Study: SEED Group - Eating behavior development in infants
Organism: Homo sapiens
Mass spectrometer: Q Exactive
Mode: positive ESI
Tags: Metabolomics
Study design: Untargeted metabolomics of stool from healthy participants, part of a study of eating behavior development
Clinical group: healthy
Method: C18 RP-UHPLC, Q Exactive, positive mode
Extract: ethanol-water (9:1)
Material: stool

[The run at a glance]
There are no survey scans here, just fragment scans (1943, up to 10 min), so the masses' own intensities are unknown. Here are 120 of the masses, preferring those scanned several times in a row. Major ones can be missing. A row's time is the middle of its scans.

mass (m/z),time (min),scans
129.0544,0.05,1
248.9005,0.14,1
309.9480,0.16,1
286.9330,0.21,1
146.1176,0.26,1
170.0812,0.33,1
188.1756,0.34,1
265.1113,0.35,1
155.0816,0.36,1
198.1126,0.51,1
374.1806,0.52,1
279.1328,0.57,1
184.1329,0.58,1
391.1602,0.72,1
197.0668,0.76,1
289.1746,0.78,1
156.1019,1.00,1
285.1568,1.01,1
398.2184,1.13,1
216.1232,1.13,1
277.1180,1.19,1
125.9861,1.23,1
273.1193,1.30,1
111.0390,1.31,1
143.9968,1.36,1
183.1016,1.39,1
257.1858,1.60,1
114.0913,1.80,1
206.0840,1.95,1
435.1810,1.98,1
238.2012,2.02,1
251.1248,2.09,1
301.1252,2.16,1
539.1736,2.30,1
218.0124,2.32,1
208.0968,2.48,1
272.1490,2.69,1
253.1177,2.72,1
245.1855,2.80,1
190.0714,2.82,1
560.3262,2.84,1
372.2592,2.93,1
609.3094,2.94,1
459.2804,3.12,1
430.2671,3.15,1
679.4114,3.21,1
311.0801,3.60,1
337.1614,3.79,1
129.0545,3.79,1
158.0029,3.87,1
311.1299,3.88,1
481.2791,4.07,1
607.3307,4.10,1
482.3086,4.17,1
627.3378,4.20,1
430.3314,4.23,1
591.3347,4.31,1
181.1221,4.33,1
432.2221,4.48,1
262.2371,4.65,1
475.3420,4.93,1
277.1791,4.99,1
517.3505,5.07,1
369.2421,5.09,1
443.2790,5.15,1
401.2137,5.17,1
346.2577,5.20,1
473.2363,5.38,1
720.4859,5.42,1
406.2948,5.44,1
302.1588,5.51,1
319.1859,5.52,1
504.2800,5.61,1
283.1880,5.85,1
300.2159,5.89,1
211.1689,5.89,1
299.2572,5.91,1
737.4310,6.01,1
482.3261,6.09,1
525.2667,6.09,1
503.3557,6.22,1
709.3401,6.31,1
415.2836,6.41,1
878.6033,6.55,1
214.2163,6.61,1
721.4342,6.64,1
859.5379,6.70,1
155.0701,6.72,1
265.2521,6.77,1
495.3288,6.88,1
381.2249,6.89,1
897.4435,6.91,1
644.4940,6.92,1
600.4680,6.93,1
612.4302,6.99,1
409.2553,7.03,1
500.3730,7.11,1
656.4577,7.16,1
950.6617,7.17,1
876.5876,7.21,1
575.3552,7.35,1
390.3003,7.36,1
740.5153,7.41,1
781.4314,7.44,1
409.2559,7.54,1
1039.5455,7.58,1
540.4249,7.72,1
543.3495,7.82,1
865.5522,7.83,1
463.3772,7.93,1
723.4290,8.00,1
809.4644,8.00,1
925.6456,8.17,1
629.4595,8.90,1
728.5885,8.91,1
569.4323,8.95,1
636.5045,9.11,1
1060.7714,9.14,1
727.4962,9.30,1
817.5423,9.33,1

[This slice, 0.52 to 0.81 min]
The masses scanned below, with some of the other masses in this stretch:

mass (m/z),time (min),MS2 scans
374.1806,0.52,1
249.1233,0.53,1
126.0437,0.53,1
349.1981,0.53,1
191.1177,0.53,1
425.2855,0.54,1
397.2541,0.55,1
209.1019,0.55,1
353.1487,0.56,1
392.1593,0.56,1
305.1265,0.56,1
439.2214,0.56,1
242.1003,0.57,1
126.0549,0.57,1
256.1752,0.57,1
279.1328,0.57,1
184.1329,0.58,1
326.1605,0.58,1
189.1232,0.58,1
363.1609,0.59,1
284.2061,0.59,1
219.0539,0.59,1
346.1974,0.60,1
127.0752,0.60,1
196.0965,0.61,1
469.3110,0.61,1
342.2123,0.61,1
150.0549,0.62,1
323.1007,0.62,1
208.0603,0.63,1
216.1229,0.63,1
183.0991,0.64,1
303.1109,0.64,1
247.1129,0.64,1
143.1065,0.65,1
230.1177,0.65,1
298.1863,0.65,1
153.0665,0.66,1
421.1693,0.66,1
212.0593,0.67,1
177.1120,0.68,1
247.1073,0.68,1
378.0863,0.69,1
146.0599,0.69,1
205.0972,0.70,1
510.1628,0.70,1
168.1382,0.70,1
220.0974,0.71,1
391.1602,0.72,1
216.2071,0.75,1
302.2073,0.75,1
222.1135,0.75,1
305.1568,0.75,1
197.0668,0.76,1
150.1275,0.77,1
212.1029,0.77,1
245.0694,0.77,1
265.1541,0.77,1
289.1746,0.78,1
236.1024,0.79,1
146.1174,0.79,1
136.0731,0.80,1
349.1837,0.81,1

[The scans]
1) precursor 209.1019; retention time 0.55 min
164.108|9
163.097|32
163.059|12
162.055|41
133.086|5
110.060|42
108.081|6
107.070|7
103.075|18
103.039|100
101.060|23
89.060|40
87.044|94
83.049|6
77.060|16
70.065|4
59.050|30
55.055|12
Ion formula C8H17O6+; adduct and structure open.
Peaks:
- 55.055 C4H7+ (C4H10O6 lost)
- 59.050 C3H7O+ (C5H10O5 lost)
- 77.060 C3H9O2+ (C5H8O4 lost)
- 83.049 C5H7O+
- 87.044 C4H7O2+ (C4H10O4 lost)
- 89.060 C4H9O2+ (C4H8O4 lost)
- 101.060 C5H9O2+ (C3H8O4 lost)
- 103.039 C4H7O3+ (C4H10O3 lost)
- 103.075 C5H11O2+ (C3H6O4 lost)
- 107.070 C4H11O3+ (C4H6O3 lost)
- 133.086 C6H13O3+ (C2H4O3 lost)
- 163.097 C7H15O4+ (CH2O2 lost)

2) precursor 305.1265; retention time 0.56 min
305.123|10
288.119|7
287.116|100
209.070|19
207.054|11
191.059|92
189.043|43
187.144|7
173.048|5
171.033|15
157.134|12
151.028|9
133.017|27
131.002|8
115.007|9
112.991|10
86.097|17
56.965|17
Ranked ion formulas (unconfirmed): C11H21N4O4S+ 0.14. Losses from the precursor: H2O to 287.116. Low-mass fragments fit 157.134 C8H17N2O+, 86.097 C5H12N+. Often a marker: 86.097 (leucine or isoleucine immonium); isomers are possible.

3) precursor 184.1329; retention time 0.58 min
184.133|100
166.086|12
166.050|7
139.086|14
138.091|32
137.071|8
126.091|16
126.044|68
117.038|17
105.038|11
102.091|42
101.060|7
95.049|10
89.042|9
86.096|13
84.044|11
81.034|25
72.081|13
Ion C10H18NO2+, likely [M+H]+ of C10H17NO2; structure open.
Chance of each structure for C10H14O2 [M+NH4]+:
- Rotundifolone, CC(C)=C1CCC2(C)OC2C1=O, p=0.10
- none of these, p=0.90
Peaks:
- 72.081 C4H10N+ (C6H8O2 lost)
- 81.034 C5H5O+ (C5H13NO lost)
- 84.044 C4H6NO+ (C6H12O lost)
- 86.096 C5H12N+ (C5H6O2 lost)
- 95.049 C6H7O+ (C4H11NO lost)
- 101.060 C5H9O2+ (C5H9N lost)
- 102.091 C5H12NO+ (C5H6O lost)
- 126.091 C7H12NO+ (C3H6O lost)
- 138.091 C8H12NO+ (C2H6O lost)
- 184.133 C10H18NO2+ precursor

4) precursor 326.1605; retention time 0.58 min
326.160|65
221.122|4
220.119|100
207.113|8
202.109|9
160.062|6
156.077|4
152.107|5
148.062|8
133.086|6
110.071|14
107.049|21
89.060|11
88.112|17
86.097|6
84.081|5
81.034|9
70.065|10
Ion formula probably C16H24NO6+. This spectrum alone may not be enough to confirm it.

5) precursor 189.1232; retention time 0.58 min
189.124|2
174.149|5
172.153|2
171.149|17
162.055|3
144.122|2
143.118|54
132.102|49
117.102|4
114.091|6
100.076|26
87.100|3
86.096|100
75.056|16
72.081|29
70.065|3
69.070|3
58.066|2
Ion formula C8H17N2O3+; adduct and structure open. Likely class: Carboxylic acids and derivatives.
Peaks:
- 72.081 C4H10N+ (C4H7NO3 lost)
- 75.056 C2H7N2O+ (C6H10O2 lost)
- 86.096 C5H12N+ (C3H5NO3 lost)
- 100.076 C5H10NO+ (C3H7NO2 lost)
- 114.091 C6H12NO+ (C2H5NO2 lost)
- 117.102 C5H13N2O+ (C3H4O2 lost)
- 132.102 C6H14NO2+ (C2H3NO lost)
- 143.118 C7H15N2O+ (CH2O2 lost)
- 189.124 C8H17N2O3+ precursor

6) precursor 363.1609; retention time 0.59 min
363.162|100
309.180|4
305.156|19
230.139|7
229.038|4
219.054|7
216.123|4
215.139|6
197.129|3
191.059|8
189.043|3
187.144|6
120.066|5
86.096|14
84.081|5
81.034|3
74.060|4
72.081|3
Low-mass fragments fit 120.066 C4H10NO3+, 86.096 C5H12N+, 84.081 C5H10N+, 81.034 C5H5O+, 74.060 C3H8NO+, 72.081 C4H10N+. Often a marker: 86.096 (leucine or isoleucine immonium), 84.081 (lysine or pipecolate immonium); isomers are possible.

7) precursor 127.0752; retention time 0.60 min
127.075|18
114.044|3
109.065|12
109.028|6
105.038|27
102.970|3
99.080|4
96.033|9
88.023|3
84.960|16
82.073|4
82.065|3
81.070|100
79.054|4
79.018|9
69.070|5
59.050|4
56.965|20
Ion C7H11O2+, likely [M+H]+ of C7H10O2; structure open. A better scan would help confirm this.
Peaks:
- 69.070 C5H9+ (C2H2O2 lost)
- 79.018 C5H3O+
- 79.054 C6H7+ (CH4O2 lost)
- 81.070 C6H9+ (CH2O2 lost)
- 109.065 C7H9O+ (H2O lost)
- 127.075 C7H11O2+ precursor

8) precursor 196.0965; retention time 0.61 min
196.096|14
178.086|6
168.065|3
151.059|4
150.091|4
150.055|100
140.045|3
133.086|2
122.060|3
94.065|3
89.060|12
Ion formula probably C10H14NO3+.
Peaks:
- 89.060 C4H9O2+ (C6H5NO lost)
- 150.055 C8H8NO2+ (C2H6O lost)
- 150.091 C9H12NO+ (CH2O2 lost)
- 178.086 C10H12NO2+ (H2O lost)
- 196.096 C10H14NO3+ precursor

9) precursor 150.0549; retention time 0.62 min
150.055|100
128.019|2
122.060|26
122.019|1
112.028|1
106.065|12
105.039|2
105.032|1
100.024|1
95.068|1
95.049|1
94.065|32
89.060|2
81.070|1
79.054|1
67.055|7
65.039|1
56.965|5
Ion formula C8H8NO2+; adduct and structure open.
Peaks:
- 67.055 C5H7+ (C3HNO2 lost)
- 79.054 C6H7+ (C2HNO2 lost)
- 94.065 C6H8N+ (C2O2 lost)
- 95.049 C6H7O+ (C2HNO lost)
- 106.065 C7H8N+ (CO2 lost)
- 122.060 C7H8NO+ (CO lost)
- 150.055 C8H8NO2+ precursor

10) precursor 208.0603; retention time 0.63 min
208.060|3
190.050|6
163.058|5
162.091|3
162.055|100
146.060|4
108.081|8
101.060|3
Ion C10H10NO4+, likely [M+H]+ of C10H9NO4; structure open.
Chance of each structure for C10H9NO4 [M+H]+:
- 2-(6-hydroxy-2-oxo-1,3-dihydroindol-3-yl)acetic acid, O=C(O)CC1C(=O)Nc2cc(O)ccc21, p=0.08
- 2-(7-hydroxy-2-oxo-1,3-dihydroindol-3-yl)acetic acid, O=C(O)CC1C(=O)Nc2c(O)cccc21, p=0.07
- 2-(5-hydroxy-2-oxo-1,3-dihydroindol-3-yl)acetic acid, O=C(O)CC1C(=O)Nc2ccc(O)cc21 (in silico), p=0.05
- none of these, p=0.80
Peaks:
- 108.081 C7H10N+ (C3O4 lost)
- 146.060 C9H8NO+ (CH2O3 lost)
- 162.055 C9H8NO2+ (CH2O2 lost)
- 190.050 C10H8NO3+ (H2O lost)
- 208.060 C10H10NO4+ precursor

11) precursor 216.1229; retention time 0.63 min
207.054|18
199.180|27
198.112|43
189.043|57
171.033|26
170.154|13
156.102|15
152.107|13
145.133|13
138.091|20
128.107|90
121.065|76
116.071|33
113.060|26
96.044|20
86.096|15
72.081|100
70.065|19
Ion formula C10H18NO4+; adduct and structure open.
Peaks:
- 70.065 C4H8N+ (C6H10O4 lost)
- 72.081 C4H10N+ (C6H8O4 lost)
- 86.096 C5H12N+ (C5H6O4 lost)
- 96.044 C5H6NO+ (C5H12O3 lost)
- 113.060 C6H9O2+ (C4H9NO2 lost)
- 116.071 C5H10NO2+ (C5H8O2 lost)
- 121.065 C8H9O+
- 128.107 C7H14NO+ (C3H4O3 lost)
- 138.091 C8H12NO+ (C2H6O3 lost)
- 152.107 C9H14NO+ (CH2O2 + H2O lost)
- 156.102 C8H14NO2+ (C2H4O2 lost)
- 198.112 C10H16NO3+ (H2O lost)

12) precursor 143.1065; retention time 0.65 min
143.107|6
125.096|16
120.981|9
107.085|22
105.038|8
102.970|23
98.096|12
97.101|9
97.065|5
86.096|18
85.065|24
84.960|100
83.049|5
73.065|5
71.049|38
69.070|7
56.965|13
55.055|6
Losses from the precursor: H2O to 125.096, 2 H2O to 107.085. Low-mass fragments fit 98.096 C6H12N+, 97.101 C7H13+, 86.096 C5H12N+, 85.065 C5H9O+, 83.049 C5H7O+, 73.065 C4H9O+, 71.049 C4H7O+, 69.070 C5H9+, 55.055 C4H7+. Often a marker: 86.096 (leucine or isoleucine immonium); isomers are possible.

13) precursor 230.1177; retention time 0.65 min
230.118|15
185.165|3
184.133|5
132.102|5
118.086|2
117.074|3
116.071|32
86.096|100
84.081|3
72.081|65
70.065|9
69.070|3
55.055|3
Ion formula C14H16NO2+; adduct and structure open.

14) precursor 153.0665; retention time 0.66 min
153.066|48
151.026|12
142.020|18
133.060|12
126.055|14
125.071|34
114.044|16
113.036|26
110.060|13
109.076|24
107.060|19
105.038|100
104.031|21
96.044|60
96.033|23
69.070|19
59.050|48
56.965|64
Losses from the precursor: HCN to 126.055, CO to 125.071, CO2 to 109.076, CH2O2 to 107.060. Low-mass fragments fit 109.076 C6H9N2+, 107.060 C6H7N2+, 69.070 C5H9+, 59.050 C3H7O+.

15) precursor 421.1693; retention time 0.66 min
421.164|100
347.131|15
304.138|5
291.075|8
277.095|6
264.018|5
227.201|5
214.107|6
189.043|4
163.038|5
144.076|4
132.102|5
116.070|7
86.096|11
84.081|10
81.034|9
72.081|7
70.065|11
Low-mass fragments fit 144.076 C5H10N3O2+, 116.070 C5H10NO2+, 86.096 C5H12N+, 84.081 C5H10N+, 81.034 C5H5O+, 72.081 C4H10N+, 70.065 C4H8N+. Often a marker: 86.096 (leucine or isoleucine immonium), 84.081 (lysine or pipecolate immonium), 70.065 (proline immonium); isomers are possible.

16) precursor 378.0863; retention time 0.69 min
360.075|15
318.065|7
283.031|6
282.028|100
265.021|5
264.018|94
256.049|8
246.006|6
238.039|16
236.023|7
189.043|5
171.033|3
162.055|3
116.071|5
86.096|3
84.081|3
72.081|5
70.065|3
Ranked ion formulas (unconfirmed): C14H20NO9S+ 0.10. Losses from the precursor: H2O to 360.075.

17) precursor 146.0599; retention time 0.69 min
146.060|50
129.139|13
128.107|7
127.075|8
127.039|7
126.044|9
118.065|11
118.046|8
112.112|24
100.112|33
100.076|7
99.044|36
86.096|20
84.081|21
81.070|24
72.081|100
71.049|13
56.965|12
Ion formula C9H8NO+; adduct and structure open. A better scan would help confirm this. Much of the strong signal is not assigned to this ion.

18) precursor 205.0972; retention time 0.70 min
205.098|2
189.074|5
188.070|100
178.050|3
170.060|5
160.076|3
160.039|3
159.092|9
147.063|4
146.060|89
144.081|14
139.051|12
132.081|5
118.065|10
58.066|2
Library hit: Tryptophan; C11H12N2O2; [M+H]+; NC(Cc1c[nH]c2ccccc12)C(=O)O. The spectrum does not separate it from O=C(O)CNCc1c[nH]c2ccccc12. (Indoles and derivatives).
Peaks:
- 118.065 C8H8N+ (C3H5NO2 lost)
- 132.081 C9H10N+ (C2H3NO2 lost)
- 144.081 C10H10N+ (CH3NO2 lost)
- 146.060 C9H8NO+ (C2H5NO lost)
- 159.092 C10H11N2+ (CH2O2 lost)
- 160.076 C10H10NO+ (CH3NO lost)
- 170.060 C11H8NO+ (H2O + NH3 lost)
- 188.070 C11H10NO2+ (NH3 lost)
- 205.098 C11H13N2O2+ precursor

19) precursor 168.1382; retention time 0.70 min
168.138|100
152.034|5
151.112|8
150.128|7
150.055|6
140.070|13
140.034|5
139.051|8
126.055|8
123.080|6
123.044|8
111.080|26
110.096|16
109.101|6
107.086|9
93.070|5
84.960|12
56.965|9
Ion formula probably C10H18NO+. This ion alone may not settle the call.

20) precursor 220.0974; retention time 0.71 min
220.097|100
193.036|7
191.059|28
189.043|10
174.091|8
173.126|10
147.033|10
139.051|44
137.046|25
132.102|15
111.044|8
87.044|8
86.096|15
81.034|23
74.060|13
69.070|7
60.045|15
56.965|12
Ion formula probably C12H14NO3+. A better scan would help confirm this.

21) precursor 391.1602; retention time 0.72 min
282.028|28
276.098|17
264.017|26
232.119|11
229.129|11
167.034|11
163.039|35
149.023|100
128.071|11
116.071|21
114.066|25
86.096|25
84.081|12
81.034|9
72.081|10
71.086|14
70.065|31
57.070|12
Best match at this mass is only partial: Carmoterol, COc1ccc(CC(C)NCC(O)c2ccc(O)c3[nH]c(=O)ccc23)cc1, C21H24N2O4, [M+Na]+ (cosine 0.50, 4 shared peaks). Ranked ion formulas (unconfirmed): C18H23N4O6+ 0.42. Low-mass fragments fit 116.071 C5H10NO2+, 86.096 C5H12N+, 84.081 C5H10N+, 81.034 C5H5O+, 72.081 C4H10N+, 71.086 C5H11+, 70.065 C4H8N+, 57.070 C4H9+. Often a marker: 86.096 (leucine or isoleucine immonium), 70.065 (proline immonium); isomers are possible.

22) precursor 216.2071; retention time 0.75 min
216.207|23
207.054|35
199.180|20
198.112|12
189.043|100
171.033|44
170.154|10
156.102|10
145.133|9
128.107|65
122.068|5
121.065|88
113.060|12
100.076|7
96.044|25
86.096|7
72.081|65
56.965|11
Ion formula C11H26N3O+; adduct and structure open. A better scan would help confirm this. Much of the strong signal is not assigned to this ion.

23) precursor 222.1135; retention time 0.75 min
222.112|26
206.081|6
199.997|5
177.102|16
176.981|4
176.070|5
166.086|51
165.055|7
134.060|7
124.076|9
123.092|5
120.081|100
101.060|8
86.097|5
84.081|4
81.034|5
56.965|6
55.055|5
Ion formula probably C12H16NO3+. A better scan would help confirm this.
Peaks:
- 55.055 C4H7+ (C8H9NO3 lost)
- 81.034 C5H5O+ (C7H11NO2 lost)
- 86.097 C5H12N+ (C7H4O3 lost)
- 101.060 C5H9O2+ (C7H7NO lost)
- 120.081 C8H10N+ (C4H6O3 lost)
- 124.076 C7H10NO+ (C5H6O2 lost)
- 134.060 C8H8NO+ (C4H8O2 lost)
- 165.055 C9H9O3+ (C3H7N lost)
- 166.086 C9H12NO2+ (C3H4O lost)
- 176.070 C10H10NO2+ (C2H6O lost)
- 206.081 C11H12NO3+ (CH4 lost)
- 222.112 C12H16NO3+ precursor

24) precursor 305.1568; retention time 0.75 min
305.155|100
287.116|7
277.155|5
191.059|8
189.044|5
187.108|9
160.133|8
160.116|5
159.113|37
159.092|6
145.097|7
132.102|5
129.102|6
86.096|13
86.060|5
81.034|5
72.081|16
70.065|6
Low-mass fragments fit 145.097 C6H13N2O2+, 129.102 C6H13N2O+, 86.096 C5H12N+, 86.060 C4H8NO+, 81.034 C5H5O+, 72.081 C4H10N+, 70.065 C4H8N+. Often a marker: 86.096 (leucine or isoleucine immonium), 70.065 (proline immonium); isomers are possible.

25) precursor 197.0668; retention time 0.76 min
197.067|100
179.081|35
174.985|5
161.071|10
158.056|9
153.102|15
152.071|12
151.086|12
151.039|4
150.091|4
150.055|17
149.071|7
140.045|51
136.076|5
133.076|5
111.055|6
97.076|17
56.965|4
Ion C7H9N4O3+, likely [M+H]+ of C7H8N4O3; structure open.

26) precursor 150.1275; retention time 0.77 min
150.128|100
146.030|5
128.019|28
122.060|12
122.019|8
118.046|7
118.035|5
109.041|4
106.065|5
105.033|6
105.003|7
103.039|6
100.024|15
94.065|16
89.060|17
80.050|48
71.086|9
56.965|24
Ion formula probably C10H16N+.

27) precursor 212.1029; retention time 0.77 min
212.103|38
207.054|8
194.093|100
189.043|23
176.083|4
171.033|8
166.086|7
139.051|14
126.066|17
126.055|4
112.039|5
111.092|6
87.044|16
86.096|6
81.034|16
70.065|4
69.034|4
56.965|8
Ion C9H14N3O3+, likely [M+H]+ of C9H13N3O3; structure open.
Chance of each structure for C9H13N3O3 [M+H]+:
- Nc1cc(OCCCC(=O)O)cc(N)n1 (in silico), p=0.11
- none of these, p=0.89
Peaks:
- 69.034 C4H5O+ (C5H9N3O2 lost)
- 81.034 C5H5O+ (C4H9N3O2 lost)
- 86.096 C5H12N+ (C4H2N2O3 lost)
- 87.044 C4H7O2+ (C5H7N3O lost)
- 111.092 C6H11N2+ (C3H3NO3 lost)
- 112.039 C5H6NO2+ (C4H8N2O lost)
- 126.066 C5H8N3O+ (C4H6O2 lost)
- 176.083 C9H10N3O+ (2 H2O lost)
- 194.093 C9H12N3O2+ (H2O lost)
- 212.103 C9H14N3O3+ precursor

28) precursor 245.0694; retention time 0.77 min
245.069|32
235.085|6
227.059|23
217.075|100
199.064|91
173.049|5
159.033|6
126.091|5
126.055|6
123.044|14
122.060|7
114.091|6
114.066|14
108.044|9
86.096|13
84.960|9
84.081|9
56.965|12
Likely metal adduct ion.

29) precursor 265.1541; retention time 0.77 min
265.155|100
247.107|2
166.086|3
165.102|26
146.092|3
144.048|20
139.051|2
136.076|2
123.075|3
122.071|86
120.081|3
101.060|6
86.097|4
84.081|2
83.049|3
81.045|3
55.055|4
Ion formula probably C14H21N2O3+. A better scan would help confirm this.

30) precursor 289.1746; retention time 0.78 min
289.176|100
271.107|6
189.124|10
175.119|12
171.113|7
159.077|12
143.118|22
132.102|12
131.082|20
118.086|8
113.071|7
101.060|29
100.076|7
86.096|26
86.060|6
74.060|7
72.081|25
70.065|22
Ion C13H25N2O5+, likely [M+H]+ of C13H24N2O5; structure open.
Peaks:
- 70.065 C4H8N+
- 72.081 C4H10N+
- 74.060 C3H8NO+
- 86.060 C4H8NO+
- 86.096 C5H12N+
- 100.076 C5H10NO+ (C8H15NO4 lost)
- 101.060 C5H9O2+ (C8H16N2O3 lost)
- 113.071 C5H9N2O+ (C8H16O4 lost)
- 118.086 C5H12NO2+ (C8H13NO3 lost)
- 131.082 C5H11N2O2+ (C8H14O3 lost)
- 132.102 C6H14NO2+ (C7H11NO3 lost)
- 143.118 C7H15N2O+ (C6H10O4 lost)
- 159.077 C6H11N2O3+ (C7H14O2 lost)
- 171.113 C8H15N2O2+ (C5H10O3 lost)
- 189.124 C8H17N2O3+ (C5H8O2 lost)
- 289.176 C13H25N2O5+ precursor

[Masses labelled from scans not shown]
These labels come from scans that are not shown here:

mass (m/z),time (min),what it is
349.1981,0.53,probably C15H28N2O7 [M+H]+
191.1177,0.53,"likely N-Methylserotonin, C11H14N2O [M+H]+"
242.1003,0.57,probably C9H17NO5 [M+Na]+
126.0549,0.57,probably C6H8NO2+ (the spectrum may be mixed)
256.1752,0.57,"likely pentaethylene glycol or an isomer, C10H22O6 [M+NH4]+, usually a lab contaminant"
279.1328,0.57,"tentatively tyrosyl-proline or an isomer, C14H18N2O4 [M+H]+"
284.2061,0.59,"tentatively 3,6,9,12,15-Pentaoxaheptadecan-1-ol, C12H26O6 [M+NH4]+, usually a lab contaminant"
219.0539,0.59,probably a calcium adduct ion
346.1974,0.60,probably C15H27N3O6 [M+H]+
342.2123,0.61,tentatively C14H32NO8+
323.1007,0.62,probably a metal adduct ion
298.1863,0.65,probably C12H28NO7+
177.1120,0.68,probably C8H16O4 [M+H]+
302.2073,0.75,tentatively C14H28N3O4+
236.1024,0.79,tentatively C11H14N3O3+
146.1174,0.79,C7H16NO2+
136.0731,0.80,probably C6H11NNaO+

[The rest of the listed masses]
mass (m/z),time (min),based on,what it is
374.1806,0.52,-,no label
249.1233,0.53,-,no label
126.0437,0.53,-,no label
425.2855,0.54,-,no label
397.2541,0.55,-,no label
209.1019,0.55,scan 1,C8H17O6+
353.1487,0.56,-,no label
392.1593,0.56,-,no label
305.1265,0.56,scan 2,no label
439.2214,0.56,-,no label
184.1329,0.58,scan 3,probably C10H17NO2 [M+H]+
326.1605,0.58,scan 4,tentatively C16H24NO6+
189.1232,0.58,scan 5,C8H17N2O3+
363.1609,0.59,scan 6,no label
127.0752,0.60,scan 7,probably C7H10O2 [M+H]+
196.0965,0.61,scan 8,tentatively C10H14NO3+
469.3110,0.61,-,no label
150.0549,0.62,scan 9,C8H8NO2+
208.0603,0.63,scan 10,probably C10H9NO4 [M+H]+
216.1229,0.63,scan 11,C10H18NO4+
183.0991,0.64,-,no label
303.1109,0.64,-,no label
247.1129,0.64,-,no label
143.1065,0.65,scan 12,no label
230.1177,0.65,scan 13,probably C14H16NO2+
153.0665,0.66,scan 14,no label
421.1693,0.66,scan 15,no label
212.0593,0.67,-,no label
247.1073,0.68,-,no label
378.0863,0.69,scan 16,no label
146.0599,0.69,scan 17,probably C9H8NO+ (the spectrum may be mixed)
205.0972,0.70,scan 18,"putatively Tryptophan or an isomer, C11H12N2O2 [M+H]+"
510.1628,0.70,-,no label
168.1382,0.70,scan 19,tentatively C10H18NO+
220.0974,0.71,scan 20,tentatively C12H14NO3+
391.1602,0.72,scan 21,no label
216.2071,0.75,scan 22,probably C11H26N3O+ (the spectrum may be mixed)
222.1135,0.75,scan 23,tentatively C12H16NO3+
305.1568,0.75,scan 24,no label
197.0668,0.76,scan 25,probably C7H8N4O3 [M+H]+
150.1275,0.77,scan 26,tentatively C10H16N+
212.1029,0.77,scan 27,probably C9H13N3O3 [M+H]+
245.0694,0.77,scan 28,probably a metal adduct ion
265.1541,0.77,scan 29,tentatively C14H21N2O3+
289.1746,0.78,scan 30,probably C13H24N2O5 [M+H]+
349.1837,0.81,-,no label